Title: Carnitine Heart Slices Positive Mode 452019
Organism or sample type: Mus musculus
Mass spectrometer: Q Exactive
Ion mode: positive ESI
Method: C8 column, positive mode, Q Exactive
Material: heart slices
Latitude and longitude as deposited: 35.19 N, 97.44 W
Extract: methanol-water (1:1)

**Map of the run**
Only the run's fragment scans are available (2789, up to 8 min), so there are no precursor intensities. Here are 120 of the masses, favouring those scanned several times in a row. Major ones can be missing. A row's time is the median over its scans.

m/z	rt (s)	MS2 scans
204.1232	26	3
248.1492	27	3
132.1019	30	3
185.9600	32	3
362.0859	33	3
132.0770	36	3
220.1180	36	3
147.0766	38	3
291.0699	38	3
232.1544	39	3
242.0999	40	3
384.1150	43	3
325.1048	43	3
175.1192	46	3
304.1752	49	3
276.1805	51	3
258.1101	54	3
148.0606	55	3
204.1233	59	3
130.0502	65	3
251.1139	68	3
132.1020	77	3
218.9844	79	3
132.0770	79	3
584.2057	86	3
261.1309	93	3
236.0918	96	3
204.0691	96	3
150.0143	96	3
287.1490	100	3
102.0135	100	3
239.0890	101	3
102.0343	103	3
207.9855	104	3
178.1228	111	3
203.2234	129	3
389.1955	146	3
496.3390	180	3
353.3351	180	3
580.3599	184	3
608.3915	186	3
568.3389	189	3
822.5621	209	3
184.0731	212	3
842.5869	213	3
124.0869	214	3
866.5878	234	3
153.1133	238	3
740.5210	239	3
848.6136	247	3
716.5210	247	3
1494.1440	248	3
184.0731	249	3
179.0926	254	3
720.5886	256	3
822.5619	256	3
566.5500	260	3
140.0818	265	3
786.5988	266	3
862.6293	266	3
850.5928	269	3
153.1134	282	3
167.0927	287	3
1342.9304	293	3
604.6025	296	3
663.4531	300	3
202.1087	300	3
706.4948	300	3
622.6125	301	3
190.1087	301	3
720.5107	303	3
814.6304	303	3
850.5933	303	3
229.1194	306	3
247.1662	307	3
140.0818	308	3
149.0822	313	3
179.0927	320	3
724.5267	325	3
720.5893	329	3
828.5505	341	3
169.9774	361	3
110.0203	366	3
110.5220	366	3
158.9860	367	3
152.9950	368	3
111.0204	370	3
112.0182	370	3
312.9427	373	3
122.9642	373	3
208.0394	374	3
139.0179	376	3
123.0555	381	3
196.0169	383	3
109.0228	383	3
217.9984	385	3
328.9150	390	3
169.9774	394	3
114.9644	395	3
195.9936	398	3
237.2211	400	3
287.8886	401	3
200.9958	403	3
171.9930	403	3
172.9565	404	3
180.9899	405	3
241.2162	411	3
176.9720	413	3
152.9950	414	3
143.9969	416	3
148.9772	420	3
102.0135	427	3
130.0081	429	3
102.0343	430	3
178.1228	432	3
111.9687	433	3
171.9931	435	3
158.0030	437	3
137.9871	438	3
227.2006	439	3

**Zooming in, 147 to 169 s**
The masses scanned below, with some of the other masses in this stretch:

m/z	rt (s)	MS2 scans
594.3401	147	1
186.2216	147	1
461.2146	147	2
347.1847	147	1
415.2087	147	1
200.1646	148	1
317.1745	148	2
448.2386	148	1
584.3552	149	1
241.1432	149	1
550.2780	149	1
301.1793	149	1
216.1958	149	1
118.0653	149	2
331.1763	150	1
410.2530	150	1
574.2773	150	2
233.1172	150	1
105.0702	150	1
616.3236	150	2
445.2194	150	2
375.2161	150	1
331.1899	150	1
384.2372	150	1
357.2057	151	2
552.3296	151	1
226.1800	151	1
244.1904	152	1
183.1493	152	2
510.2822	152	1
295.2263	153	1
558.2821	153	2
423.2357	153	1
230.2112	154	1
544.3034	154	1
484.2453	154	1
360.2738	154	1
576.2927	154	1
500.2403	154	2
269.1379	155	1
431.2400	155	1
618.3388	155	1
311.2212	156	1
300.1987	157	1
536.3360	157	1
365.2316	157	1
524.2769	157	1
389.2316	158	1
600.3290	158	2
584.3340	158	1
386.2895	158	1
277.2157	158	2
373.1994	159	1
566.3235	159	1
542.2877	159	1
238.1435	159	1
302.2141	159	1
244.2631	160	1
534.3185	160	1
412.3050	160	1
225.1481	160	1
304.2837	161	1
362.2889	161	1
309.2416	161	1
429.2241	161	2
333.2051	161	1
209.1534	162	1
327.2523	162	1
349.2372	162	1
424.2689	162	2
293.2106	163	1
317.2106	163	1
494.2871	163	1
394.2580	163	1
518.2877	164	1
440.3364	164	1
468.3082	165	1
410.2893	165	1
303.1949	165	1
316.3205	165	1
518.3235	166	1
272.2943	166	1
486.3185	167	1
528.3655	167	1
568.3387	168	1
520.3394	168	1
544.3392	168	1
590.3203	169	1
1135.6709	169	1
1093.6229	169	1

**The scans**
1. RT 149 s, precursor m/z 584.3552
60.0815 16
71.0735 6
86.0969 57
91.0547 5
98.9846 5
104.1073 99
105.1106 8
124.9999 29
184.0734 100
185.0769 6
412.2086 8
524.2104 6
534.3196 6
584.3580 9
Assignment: Small ions: 104.1073 C5H14NO+, 91.0547 C7H7+, 86.0969 C5H12N+, 60.0815 C3H10N+. Possible markers: 104.1073 (choline). Tentative formulas, best first: C32H51NNaO7+ 0.35. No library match.

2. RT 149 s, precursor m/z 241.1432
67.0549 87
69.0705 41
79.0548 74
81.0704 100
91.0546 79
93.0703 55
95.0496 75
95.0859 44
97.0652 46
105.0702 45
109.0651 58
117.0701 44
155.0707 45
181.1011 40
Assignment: The ion is C13H21O4+.

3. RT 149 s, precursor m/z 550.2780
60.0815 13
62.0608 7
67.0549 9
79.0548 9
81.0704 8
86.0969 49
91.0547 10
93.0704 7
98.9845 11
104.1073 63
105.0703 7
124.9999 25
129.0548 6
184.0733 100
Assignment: Small ions: 104.1073 C5H14NO+, 91.0547 C7H7+, 86.0969 C5H12N+, 79.0548 C6H7+, 60.0815 C3H10N+. Possible markers: 104.1073 (choline). Tentative formulas, best first: C25H45NO10P+ 0.36; C30H41NNaO7+ 0.08. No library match.

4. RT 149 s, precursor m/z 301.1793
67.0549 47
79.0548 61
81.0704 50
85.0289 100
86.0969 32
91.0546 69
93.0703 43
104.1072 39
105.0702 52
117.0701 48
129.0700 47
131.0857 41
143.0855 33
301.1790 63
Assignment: Small ions: 105.0702 C8H9+, 91.0546 C7H7+, 85.0289 C4H5O2+, 81.0704 C6H9+, 79.0548 C6H7+. Possible markers: 91.0546 (benzyl or tropylium). Formula: undetermined. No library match.

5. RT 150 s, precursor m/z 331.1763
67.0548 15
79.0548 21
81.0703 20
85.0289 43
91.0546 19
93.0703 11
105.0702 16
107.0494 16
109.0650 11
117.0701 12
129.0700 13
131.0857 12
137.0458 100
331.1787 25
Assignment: Small ions: 107.0494 C7H7O+, 91.0546 C7H7+, 85.0289 C4H5O2+, 81.0703 C6H9+, 79.0548 C6H7+. Possible markers: 91.0546 (benzyl or tropylium). Tentative formulas, best first: C17H23N4O3+ 0.57. Top candidate: [M+H]+ of C17H22N4O3. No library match.

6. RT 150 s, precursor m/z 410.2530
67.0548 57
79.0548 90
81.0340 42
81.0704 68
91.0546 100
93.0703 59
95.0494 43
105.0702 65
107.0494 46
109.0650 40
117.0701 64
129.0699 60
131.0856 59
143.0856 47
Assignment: The ion is C22H36NO6+.

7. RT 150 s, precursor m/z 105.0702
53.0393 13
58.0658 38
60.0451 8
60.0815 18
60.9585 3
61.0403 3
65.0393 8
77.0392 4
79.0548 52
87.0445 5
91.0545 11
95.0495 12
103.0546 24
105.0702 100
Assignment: The ion is C8H9+.

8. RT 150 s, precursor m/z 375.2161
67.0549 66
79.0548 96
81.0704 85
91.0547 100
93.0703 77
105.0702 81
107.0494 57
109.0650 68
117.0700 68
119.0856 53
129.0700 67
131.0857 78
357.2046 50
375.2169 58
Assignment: The ion is C22H31O5+.

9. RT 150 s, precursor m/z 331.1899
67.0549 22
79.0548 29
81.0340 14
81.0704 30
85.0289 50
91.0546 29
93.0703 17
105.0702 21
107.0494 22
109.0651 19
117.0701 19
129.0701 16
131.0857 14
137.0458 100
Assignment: The ion is C20H27O4+.

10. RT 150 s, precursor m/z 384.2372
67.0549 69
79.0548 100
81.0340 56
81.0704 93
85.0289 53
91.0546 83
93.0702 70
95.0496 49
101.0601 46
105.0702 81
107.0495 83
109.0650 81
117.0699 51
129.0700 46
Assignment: The ion is C20H34NO6+.

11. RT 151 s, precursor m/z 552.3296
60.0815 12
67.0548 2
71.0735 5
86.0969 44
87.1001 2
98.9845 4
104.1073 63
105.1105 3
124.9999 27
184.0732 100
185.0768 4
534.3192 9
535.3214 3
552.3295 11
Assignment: Tentatively the lipid LPC 18:2;O2 (C26H50NO9P, [M+H]+).

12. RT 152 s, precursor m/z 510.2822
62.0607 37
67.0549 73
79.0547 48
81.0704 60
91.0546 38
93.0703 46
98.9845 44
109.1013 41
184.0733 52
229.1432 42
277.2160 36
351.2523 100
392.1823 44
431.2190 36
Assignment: Small ions: 109.1013 C8H13+, 93.0703 C7H9+, 81.0704 C6H9+, 79.0547 C6H7+, 67.0549 C5H7+. Tentative formulas, best first: C28H41NNaO6+ 0.39. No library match.

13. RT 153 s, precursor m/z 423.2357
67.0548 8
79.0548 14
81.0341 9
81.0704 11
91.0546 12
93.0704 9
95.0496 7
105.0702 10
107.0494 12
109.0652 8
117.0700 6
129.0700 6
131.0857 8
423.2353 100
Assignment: Small ions: 107.0494 C7H7O+, 105.0702 C8H9+, 91.0546 C7H7+, 81.0704 C6H9+, 79.0548 C6H7+. Possible markers: 91.0546 (benzyl or tropylium). Formula: undetermined. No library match.

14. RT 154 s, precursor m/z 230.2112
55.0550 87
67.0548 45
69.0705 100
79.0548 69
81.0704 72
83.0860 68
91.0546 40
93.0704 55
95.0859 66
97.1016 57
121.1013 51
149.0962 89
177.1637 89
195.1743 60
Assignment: Likely formula C13H24O2 ([M+NH4]+, ion C13H28NO2+).

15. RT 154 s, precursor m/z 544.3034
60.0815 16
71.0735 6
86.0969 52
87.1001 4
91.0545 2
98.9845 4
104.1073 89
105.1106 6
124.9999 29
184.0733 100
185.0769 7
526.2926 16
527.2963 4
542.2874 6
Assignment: Small ions: 104.1073 C5H14NO+, 86.0969 C5H12N+, 60.0815 C3H10N+. Possible markers: 104.1073 (choline). Tentative formulas, best first: C27H47NO8P+ 0.83. Top candidate: [M+H]+ of C27H46NO8P. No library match.

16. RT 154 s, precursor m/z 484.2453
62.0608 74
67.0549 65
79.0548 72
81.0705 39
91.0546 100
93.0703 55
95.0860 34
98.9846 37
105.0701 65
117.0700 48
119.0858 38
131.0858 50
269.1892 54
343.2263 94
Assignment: Precursor loses C2H8NO4P to 343.2263. Best ion formula, uncertain: C24H39NO7P+. Another ion of the same compound would help confirm this.

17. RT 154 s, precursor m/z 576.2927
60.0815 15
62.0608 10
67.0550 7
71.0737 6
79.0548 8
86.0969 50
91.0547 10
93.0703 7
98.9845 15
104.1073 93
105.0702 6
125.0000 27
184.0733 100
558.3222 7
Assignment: Small ions: 104.1073 C5H14NO+, 91.0547 C7H7+, 86.0969 C5H12N+, 62.0608 C2H8NO+, 60.0815 C3H10N+. Possible markers: 104.1073 (choline). Tentative formulas, best first: C27H47NO10P+ 0.60; C32H43NNaO7+ 0.16. Top candidate: [M+H]+ of C27H46NO10P. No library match.

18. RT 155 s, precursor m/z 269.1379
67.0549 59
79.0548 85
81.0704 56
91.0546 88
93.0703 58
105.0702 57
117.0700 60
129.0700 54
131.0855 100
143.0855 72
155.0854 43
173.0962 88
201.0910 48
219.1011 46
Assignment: Likely formula C14H20O5 ([M+H]+, ion C14H21O5+).

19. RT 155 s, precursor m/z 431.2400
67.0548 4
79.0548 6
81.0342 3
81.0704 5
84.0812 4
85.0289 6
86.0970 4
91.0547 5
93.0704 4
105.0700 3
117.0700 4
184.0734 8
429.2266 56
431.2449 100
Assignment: Small ions: 93.0704 C7H9+, 91.0547 C7H7+, 85.0289 C4H5O2+, 81.0704 C6H9+, 79.0548 C6H7+. Formula: undetermined. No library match.

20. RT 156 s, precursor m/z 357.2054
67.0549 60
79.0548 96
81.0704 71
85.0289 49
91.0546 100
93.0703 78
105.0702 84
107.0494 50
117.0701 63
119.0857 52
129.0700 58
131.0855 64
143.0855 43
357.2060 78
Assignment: The ion is C22H29O4+.

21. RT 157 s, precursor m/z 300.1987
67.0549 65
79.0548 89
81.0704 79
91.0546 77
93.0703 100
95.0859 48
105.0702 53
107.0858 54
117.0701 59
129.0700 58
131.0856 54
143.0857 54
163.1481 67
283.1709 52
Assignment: The ion is C16H30NO2S+.

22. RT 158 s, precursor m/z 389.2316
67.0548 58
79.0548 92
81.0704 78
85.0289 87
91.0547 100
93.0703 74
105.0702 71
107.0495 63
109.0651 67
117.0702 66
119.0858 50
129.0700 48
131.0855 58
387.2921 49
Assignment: The ion is C21H34NaO5+.

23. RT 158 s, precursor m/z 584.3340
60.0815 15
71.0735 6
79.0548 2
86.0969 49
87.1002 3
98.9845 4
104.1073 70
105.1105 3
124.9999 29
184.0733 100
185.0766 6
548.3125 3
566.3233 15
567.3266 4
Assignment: Tentatively the lipid LPC 22:6;O (C30H50NO8P, [M+H]+).

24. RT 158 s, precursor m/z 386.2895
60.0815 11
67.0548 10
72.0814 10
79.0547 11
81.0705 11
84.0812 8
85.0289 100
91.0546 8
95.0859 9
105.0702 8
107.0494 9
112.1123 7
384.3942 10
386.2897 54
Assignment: Level 3: CAR 14:1;O | C21H39NO5 | [M+H]+.

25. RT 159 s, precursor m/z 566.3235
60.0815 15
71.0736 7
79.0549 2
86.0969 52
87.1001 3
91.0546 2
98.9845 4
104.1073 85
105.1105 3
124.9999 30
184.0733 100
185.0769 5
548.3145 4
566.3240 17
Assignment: Comes out with scan 23, and together they fit one molecule, C30H50NO8P, as [M+H]+ there and [M+H-H2O]+ here. Going by this scan only: The ion is C28H50NNaO7P+. Class: Glycerophospholipids.

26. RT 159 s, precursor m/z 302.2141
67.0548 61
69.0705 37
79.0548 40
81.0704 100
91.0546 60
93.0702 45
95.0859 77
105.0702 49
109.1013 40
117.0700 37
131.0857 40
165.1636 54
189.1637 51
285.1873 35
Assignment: Small ions: 165.1636 C12H21+, 95.0859 C7H11+, 91.0546 C7H7+, 81.0704 C6H9+, 67.0548 C5H7+. Possible markers: 91.0546 (benzyl or tropylium). Tentative formulas, best first: C16H32NO2S+ 0.85. Top candidate: [M+H]+ of C16H31NO2S. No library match.

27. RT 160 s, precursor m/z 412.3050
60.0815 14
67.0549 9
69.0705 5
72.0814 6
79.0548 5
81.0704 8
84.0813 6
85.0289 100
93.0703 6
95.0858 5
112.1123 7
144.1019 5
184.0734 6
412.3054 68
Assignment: Fragments are those of a acylcarnitine. Mass fits CAR 16:2;O, C23H41NO5, as [M+H]+.

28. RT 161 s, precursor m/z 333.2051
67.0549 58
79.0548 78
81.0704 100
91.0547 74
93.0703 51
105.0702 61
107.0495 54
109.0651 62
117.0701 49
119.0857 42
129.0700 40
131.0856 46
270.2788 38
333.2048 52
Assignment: Small ions: 109.0651 C7H9O+, 105.0702 C8H9+, 91.0547 C7H7+, 81.0704 C6H9+, 79.0548 C6H7+. Possible markers: 91.0547 (benzyl or tropylium). Formula: undetermined. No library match.

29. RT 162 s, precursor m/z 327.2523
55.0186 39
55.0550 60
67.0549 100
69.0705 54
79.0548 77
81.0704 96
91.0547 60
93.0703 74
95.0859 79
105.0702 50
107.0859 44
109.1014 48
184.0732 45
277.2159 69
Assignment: Formula only (level 4): C19H34O4, [M+H]+.

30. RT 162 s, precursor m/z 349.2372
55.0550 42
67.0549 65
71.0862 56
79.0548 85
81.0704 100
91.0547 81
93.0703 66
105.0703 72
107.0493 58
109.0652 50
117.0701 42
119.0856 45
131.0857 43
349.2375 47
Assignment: Best formula C21H32O4 as [M+H]+; not identified further.

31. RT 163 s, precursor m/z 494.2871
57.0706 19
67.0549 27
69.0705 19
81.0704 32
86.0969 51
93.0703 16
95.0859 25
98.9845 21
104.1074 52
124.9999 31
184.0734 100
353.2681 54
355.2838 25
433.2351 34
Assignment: The ion is C23H45NO8P+. Another ion of the same compound would help confirm this.

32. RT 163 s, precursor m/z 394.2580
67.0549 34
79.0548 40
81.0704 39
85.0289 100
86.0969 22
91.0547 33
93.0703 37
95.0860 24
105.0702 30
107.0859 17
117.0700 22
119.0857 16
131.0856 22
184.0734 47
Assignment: acylcarnitine; CAR 15:4;O; C22H35NO5; [M+H]+.

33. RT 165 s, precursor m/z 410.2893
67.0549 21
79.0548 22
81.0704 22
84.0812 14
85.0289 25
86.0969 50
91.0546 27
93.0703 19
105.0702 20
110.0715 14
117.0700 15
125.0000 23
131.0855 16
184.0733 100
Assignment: Small ions: 91.0546 C7H7+, 86.0969 C5H12N+, 85.0289 C4H5O2+, 81.0704 C6H9+, 79.0548 C6H7+. Possible markers: 91.0546 (benzyl or tropylium). Formula: undetermined. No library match.

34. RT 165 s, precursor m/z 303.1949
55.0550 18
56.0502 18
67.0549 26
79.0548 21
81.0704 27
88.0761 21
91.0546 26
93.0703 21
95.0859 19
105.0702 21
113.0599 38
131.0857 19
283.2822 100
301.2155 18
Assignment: The ion is C19H27O3+.

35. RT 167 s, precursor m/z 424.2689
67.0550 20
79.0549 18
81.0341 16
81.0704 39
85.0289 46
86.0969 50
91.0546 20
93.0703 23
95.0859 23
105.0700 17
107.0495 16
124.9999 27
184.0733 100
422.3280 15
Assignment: Level 3: CAR 16:4;O2 | C23H37NO6 | [M+H]+.

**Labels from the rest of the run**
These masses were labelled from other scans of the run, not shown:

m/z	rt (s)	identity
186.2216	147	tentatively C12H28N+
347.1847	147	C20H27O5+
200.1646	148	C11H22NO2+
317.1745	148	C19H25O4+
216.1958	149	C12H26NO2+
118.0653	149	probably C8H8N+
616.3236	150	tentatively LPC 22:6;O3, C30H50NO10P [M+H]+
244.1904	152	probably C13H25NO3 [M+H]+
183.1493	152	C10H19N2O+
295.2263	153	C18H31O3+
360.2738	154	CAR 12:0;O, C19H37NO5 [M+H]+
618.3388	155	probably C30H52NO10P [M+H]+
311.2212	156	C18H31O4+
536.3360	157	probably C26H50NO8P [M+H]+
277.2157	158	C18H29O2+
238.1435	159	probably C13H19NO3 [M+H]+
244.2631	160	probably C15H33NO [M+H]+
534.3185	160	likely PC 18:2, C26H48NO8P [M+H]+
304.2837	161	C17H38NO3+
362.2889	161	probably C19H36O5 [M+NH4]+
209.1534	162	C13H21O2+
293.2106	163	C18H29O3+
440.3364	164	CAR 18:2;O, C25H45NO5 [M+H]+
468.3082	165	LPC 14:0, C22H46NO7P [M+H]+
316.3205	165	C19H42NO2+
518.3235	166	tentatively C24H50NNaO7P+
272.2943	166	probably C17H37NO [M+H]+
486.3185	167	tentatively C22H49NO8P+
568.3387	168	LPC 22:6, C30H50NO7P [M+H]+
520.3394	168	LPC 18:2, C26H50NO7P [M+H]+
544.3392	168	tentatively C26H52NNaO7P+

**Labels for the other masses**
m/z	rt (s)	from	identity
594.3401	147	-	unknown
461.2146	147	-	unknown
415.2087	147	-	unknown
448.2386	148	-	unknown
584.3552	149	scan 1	unknown
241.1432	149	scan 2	C13H21O4+
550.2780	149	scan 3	unknown
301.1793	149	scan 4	unknown
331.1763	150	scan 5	unknown
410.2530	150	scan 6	C22H36NO6+
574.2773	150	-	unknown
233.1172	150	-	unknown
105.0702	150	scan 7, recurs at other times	probably C8H9+ (perhaps background, or a peak's tail)
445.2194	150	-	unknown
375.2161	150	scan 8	C22H31O5+
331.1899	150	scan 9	C20H27O4+
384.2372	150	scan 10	C20H34NO6+
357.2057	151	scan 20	C22H29O4+
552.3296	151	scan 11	tentatively LPC 18:2;O2, C26H50NO9P [M+H]+
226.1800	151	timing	probably [M+H-H2O]+ of the molecule that gives 244.1904 (C13H25NO3)
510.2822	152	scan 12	unknown
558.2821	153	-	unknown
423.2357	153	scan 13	unknown
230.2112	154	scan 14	probably C13H24O2 [M+NH4]+
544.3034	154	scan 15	unknown
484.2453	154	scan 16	tentatively C24H39NO7P+
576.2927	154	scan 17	unknown
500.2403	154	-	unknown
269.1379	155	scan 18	probably C14H20O5 [M+H]+
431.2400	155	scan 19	unknown
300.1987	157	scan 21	C16H30NO2S+
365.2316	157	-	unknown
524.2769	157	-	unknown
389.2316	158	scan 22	C21H34NaO5+
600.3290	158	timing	probably [M+H-H2O]+ of the molecule that gives 618.3388 (C30H52NO10P)
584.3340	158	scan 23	tentatively LPC 22:6;O, C30H50NO8P [M+H]+
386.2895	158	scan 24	CAR 14:1;O, C21H39NO5 [M+H]+
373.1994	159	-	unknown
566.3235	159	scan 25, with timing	C28H50NNaO7P+, though it may just be [M+H-H2O]+ of the molecule that gives 584.3340 (tentatively LPC 22:6;O)
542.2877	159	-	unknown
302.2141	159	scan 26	unknown
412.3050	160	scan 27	CAR 16:2;O, C23H41NO5 [M+H]+
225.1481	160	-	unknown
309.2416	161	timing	probably [M+H-H2O]+ of the molecule that gives 327.2523 (C19H34O4)
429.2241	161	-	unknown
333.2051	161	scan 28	unknown
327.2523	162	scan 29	probably C19H34O4 [M+H]+
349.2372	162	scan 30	probably C21H32O4 [M+H]+
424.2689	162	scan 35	CAR 16:4;O2, C23H37NO6 [M+H]+
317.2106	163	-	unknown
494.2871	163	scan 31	probably C23H45NO8P+
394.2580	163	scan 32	CAR 15:4;O, C22H35NO5 [M+H]+
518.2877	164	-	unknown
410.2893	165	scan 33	unknown
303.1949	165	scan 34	C19H27O3+
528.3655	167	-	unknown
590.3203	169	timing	probably [M+Na]+ of the molecule that gives 568.3387 (LPC 22:6)
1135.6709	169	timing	probably [2M+H]+ of the molecule that gives 568.3387 (LPC 22:6)
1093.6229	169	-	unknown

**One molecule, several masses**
- At 152 s, 2 masses probably come from one molecule, C13H25NO3: 244.1904 [M+H]+ and 226.1800 [M+H-H2O]+.
- At 155 s, 2 masses probably come from one molecule, C30H52NO10P: 618.3388 [M+H]+ and 600.3290 [M+H-H2O]+.
- At 162 s, 2 masses probably come from one molecule, C19H34O4: 327.2523 [M+H]+ and 309.2416 [M+H-H2O]+.
- At 168 s, 3 masses probably come from one molecule, LPC 22:6 (C30H50NO7P): 568.3387 [M+H]+, 590.3203 [M+Na]+ and 1135.6709 [2M+H]+.